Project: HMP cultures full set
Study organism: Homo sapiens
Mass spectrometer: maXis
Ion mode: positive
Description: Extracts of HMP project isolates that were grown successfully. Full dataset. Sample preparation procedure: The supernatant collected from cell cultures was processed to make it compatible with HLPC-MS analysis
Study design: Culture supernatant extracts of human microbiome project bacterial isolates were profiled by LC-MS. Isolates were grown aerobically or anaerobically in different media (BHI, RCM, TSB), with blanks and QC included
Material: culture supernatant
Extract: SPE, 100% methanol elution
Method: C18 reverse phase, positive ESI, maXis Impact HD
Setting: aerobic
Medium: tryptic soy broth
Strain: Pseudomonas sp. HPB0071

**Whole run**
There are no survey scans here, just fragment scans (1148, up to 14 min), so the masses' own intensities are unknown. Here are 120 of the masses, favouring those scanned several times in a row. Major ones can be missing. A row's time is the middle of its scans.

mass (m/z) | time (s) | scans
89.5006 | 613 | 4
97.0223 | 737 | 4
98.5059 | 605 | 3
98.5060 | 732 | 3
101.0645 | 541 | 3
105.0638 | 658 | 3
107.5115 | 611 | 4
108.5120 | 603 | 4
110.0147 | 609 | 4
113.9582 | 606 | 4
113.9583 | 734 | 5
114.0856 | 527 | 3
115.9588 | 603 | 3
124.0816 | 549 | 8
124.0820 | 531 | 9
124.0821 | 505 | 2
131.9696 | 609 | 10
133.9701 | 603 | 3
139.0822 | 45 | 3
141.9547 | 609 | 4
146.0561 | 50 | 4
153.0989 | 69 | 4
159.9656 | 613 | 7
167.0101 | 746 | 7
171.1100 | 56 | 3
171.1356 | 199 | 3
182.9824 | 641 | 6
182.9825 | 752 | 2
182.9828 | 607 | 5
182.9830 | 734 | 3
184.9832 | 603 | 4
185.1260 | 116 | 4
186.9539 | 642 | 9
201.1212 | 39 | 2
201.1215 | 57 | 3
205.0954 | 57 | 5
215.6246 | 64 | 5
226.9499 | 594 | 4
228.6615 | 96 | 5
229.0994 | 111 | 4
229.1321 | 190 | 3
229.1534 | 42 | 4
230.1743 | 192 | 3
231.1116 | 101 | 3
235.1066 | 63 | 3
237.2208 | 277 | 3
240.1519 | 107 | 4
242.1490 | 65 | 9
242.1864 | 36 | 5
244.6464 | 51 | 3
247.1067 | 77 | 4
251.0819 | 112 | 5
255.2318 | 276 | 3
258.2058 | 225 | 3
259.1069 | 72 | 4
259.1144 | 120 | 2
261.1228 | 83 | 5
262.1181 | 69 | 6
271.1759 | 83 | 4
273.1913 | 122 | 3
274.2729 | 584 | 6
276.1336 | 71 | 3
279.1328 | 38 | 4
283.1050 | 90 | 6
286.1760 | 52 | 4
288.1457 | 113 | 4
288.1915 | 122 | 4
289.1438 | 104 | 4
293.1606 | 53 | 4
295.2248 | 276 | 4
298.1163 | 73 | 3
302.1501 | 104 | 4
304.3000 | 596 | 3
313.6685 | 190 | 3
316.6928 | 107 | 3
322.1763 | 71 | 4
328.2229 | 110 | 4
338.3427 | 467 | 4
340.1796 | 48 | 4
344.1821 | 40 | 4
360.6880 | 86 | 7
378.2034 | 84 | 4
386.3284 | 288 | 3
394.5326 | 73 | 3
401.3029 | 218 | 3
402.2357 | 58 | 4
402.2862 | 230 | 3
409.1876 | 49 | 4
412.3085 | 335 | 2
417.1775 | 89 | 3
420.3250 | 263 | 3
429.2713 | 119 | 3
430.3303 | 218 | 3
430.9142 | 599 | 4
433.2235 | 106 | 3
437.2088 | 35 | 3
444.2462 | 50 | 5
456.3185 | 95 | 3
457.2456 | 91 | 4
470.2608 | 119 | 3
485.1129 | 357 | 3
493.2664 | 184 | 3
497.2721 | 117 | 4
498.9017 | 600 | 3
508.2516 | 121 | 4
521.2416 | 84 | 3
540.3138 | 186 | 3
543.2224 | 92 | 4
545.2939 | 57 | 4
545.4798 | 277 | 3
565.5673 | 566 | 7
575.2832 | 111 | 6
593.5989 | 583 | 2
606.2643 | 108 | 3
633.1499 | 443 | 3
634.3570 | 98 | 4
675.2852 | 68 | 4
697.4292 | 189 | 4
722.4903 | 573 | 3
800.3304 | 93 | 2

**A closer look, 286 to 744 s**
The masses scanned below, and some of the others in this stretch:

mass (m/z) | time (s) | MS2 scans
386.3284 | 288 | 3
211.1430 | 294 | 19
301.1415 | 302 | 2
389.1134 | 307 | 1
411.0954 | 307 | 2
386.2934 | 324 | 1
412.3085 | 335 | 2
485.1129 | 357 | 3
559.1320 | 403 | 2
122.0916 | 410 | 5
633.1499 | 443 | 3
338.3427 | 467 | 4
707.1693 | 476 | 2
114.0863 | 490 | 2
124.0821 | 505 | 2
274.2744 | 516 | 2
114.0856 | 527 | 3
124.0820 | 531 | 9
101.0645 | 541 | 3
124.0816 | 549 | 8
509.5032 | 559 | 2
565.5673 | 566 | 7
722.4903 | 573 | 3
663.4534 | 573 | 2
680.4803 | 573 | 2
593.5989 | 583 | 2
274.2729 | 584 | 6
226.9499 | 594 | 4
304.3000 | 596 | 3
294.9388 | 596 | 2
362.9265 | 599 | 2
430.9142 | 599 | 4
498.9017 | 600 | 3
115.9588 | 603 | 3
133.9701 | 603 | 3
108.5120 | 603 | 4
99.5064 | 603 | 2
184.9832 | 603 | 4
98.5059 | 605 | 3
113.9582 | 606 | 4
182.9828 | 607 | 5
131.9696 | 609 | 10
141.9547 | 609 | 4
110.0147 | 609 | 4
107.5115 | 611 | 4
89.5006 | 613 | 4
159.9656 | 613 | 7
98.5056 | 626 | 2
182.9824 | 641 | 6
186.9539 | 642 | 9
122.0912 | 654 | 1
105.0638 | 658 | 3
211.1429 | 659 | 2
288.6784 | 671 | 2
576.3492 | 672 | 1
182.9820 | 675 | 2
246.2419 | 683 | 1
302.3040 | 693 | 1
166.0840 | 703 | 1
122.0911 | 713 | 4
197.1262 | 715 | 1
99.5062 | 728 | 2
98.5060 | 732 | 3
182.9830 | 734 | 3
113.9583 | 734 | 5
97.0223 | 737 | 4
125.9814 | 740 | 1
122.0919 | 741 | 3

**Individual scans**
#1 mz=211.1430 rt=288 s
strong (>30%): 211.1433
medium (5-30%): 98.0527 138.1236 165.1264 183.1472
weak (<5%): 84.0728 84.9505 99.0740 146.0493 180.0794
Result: Best ion formula, uncertain: C11H19N2O2+.

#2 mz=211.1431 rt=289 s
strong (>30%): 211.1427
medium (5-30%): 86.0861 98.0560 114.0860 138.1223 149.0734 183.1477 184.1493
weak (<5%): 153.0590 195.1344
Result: Ion formula C11H19N2O2+; adduct and structure open.

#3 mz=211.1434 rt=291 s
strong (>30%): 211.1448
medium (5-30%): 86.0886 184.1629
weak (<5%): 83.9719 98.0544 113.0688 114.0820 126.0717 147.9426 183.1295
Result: Ion formula C11H19N2O2+; adduct and structure open. A better scan would help confirm this.

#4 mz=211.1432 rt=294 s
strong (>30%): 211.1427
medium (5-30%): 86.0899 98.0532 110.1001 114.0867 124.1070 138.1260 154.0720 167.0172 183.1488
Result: Best ion formula, uncertain: C11H19N2O2+.

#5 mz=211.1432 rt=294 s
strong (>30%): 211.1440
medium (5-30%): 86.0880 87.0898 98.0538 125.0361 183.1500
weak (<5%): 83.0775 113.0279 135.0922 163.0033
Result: Best ion formula, uncertain: C11H19N2O2+. A better scan would help confirm this.

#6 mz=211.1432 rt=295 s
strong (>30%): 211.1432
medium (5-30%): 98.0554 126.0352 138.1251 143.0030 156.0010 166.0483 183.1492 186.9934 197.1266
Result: Best ion formula, uncertain: C11H19N2O2+.

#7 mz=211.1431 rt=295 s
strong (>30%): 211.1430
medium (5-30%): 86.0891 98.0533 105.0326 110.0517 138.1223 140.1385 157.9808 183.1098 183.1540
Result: Ion formula C11H19N2O2+; adduct and structure open. A better scan would help confirm this.

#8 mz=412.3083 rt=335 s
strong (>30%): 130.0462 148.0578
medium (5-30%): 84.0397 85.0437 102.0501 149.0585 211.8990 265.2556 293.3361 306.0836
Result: Best ion formula, uncertain: C23H42NO5+. Some main peaks are unassigned, so the spectrum may be mixed.

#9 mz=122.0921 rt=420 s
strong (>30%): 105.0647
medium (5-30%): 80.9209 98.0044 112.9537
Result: Likely formula C3H11N3O2 ([M+H]+, ion C3H12N3O2+).
Structure candidates for C3H11N3O2 [M+H]+, most likely first: 3,3,3-triaminopropane-1,2-diol, NC(N)(N)C(O)CO (0.10); something else (0.90)
Fragment ions: 105.0647 = C3H9N2O2+ (NH3 lost)

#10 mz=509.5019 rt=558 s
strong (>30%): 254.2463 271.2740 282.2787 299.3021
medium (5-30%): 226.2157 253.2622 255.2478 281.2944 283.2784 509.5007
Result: Likely formula C32H64N2O2 ([M+H]+, ion C32H65N2O2+).
Structure candidates for C32H64N2O2 [M+H]+, most likely first: N-[2-(tetradecanoylamino)ethyl]hexadecanamide, CCCCCCCCCCCCCCCC(=O)NCCNC(=O)CCCCCCCCCCCCC (0.50); something else (0.50)
Fragment ions: 509.5007 = C32H65N2O2+ (precursor); 282.2787 = C18H36NO+; 281.2944 = C18H37N2+; 271.2740 = C16H35N2O+; 254.2463 = C16H32NO+; 253.2622 = C16H33N2+; 226.2157 = C14H28NO+

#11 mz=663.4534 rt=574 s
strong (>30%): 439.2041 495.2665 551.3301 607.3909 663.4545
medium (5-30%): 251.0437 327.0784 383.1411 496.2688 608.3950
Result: Level 2: Tris(2,4-di-tert-butylphenyl)phosphate | C42H63O4P | [M+H]+ | CC(C)(C)c1cc(C(C)(C)C)ccc1OP(=O)(Oc1ccc(C(C)(C)C)cc1C(C)(C)C)Oc1ccc(C(C)(C)C)cc1C(C)(C)C. Class: Organic phosphoric acids and derivatives.
Fragment ions: 663.4545 = C42H64O4P+ (precursor); 607.3909 = C38H56O4P+ (C4H8 lost); 551.3301 = C34H48O4P+; 495.2665 = C30H40O4P+; 439.2041 = C26H32O4P+; 383.1411 = C22H24O4P+

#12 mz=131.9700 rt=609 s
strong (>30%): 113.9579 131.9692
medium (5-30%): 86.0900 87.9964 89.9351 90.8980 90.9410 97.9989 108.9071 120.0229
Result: Likely inorganic or metal-containing ion.

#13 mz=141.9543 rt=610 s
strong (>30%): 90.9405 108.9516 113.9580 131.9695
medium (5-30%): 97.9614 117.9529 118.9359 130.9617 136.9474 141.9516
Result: Likely inorganic or metal-containing ion.

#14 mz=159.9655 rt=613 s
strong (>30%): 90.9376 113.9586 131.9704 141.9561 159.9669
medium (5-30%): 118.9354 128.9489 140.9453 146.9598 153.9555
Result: Likely inorganic or metal-containing ion. A better scan would help confirm this.

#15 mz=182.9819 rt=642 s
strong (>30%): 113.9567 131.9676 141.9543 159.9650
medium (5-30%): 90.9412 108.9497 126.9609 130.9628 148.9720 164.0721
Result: Likely inorganic or metal-containing ion. A better scan would help confirm this.

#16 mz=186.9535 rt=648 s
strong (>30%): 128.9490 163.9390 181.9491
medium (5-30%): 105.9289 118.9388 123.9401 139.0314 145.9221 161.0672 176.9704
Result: Likely inorganic or metal-containing ion. A better scan would help confirm this.

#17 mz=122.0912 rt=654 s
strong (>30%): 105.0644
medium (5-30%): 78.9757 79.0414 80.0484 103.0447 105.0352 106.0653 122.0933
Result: Precursor loses NH3 to 105.0644. By mass alone: 105.0644 C3H9N2O2+.

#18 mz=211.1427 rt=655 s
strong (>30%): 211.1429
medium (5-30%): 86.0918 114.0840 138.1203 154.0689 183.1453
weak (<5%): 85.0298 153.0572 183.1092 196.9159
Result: Ion formula C11H19N2O2+; adduct and structure open. A better scan would help confirm this.

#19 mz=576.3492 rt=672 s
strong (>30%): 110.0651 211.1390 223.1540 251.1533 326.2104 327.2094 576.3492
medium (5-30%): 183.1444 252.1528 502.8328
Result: Best ion formula, uncertain: C28H46N7O6+. A better scan would help confirm this.

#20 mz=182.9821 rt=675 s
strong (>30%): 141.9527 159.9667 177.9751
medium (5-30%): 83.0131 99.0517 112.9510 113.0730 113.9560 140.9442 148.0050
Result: Likely inorganic or metal-containing ion. A better scan would help confirm this.

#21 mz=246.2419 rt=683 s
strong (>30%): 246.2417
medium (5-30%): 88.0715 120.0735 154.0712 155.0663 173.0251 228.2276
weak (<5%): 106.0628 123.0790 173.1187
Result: Best ion formula, uncertain: C14H32NO2+. A better scan would help confirm this.

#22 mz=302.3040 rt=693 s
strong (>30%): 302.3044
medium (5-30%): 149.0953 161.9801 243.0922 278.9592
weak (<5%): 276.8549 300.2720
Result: Best ion formula, uncertain: C18H40NO2+. A better scan would help confirm this.

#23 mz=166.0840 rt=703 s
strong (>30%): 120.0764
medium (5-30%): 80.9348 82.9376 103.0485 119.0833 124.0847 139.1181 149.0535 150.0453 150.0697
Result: Best ion formula, uncertain: C7H13NNaO2+.

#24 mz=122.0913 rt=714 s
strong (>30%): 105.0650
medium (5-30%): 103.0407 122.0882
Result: Best ion formula, uncertain: C3H12N3O2+. A better scan would help confirm this.
Fragment ions: 105.0650 = C3H9N2O2+ (NH3 lost)

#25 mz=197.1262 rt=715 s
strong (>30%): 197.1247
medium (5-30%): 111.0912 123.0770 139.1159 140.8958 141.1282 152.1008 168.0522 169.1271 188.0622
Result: Best ion formula, uncertain: C8H18N2NaO2+. A better scan would help confirm this.

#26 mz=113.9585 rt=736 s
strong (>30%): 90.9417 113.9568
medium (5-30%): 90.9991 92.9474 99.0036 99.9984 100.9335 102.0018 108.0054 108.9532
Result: Likely inorganic or metal-containing ion. A better scan would help confirm this.

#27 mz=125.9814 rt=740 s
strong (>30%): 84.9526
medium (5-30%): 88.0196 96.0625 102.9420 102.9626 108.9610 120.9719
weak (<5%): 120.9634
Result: Likely inorganic or metal-containing ion. A better scan would help confirm this.

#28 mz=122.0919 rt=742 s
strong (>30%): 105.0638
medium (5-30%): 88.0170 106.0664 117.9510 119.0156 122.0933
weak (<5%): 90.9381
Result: Best ion formula, uncertain: C3H12N3O2+. A better scan would help confirm this.

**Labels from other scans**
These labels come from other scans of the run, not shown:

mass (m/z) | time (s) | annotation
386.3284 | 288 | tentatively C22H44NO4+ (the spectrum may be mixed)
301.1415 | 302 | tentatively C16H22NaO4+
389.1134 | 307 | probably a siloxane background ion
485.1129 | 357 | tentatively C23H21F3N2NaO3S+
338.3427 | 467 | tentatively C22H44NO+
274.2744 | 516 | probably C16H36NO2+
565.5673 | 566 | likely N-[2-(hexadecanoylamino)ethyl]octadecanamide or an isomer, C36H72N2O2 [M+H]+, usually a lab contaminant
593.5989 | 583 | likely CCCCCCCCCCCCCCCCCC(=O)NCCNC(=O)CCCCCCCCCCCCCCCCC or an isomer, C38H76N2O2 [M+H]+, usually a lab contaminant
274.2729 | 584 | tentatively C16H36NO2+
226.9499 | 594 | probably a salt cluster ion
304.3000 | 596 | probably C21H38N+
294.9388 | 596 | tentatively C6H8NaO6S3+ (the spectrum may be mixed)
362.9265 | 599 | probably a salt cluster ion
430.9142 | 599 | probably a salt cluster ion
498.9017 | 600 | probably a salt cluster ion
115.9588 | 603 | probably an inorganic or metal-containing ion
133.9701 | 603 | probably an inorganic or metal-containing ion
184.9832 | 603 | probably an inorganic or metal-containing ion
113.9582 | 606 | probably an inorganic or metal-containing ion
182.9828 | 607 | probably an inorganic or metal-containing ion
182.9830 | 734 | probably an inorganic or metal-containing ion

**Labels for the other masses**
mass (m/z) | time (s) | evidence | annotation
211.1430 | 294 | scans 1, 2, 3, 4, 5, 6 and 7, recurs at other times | tentatively C11H19N2O2+ (perhaps background, or a peak's tail)
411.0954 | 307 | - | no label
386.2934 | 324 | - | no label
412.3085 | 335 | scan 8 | tentatively C23H42NO5+ (the spectrum may be mixed)
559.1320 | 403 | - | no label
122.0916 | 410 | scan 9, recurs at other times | probably C3H11N3O2 [M+H]+ (perhaps background, or a peak's tail)
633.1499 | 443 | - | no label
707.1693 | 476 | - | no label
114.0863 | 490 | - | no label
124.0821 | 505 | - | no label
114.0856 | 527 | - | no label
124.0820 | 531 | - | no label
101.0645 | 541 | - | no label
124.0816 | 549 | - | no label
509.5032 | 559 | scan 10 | probably C32H64N2O2 [M+H]+
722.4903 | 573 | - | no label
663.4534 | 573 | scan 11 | putatively Tris(2,4-di-tert-butylphenyl)phosphate, C42H63O4P [M+H]+, usually a lab contaminant
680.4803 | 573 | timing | probably [M+NH4]+ of the molecule that gives 663.4534 (putatively Tris(2,4-di-tert-butylphenyl)phosphate), usually a lab contaminant
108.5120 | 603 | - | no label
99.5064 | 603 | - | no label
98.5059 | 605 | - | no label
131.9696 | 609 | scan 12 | probably an inorganic or metal-containing ion
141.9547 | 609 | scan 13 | probably an inorganic or metal-containing ion
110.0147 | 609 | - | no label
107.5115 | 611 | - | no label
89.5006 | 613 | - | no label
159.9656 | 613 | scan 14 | probably an inorganic or metal-containing ion
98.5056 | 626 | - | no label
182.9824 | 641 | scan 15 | probably an inorganic or metal-containing ion
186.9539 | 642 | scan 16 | probably an inorganic or metal-containing ion
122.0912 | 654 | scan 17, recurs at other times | no label (perhaps background, or a peak's tail)
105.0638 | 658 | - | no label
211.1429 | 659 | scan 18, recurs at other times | probably C11H19N2O2+ (perhaps background, or a peak's tail)
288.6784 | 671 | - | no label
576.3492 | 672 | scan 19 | tentatively C28H46N7O6+
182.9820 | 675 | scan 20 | probably an inorganic or metal-containing ion
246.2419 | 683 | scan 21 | tentatively C14H32NO2+
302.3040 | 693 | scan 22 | tentatively C18H40NO2+
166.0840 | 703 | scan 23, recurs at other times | tentatively C7H13NNaO2+ (perhaps background, or a peak's tail)
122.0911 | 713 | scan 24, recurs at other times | tentatively C3H12N3O2+ (perhaps background, or a peak's tail)
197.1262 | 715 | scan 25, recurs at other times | tentatively C8H18N2NaO2+ (perhaps background, or a peak's tail)
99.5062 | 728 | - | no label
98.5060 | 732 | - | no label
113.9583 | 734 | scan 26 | probably an inorganic or metal-containing ion
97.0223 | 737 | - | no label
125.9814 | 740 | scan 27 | probably an inorganic or metal-containing ion
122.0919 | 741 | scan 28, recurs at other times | tentatively C3H12N3O2+ (perhaps background, or a peak's tail)

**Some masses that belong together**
- At 573 s, 2 masses probably come from one molecule, putatively Tris(2,4-di-tert-butylphenyl)phosphate (C42H63O4P), usually a lab contaminant: 663.4534 [M+H]+ and 680.4803 [M+NH4]+.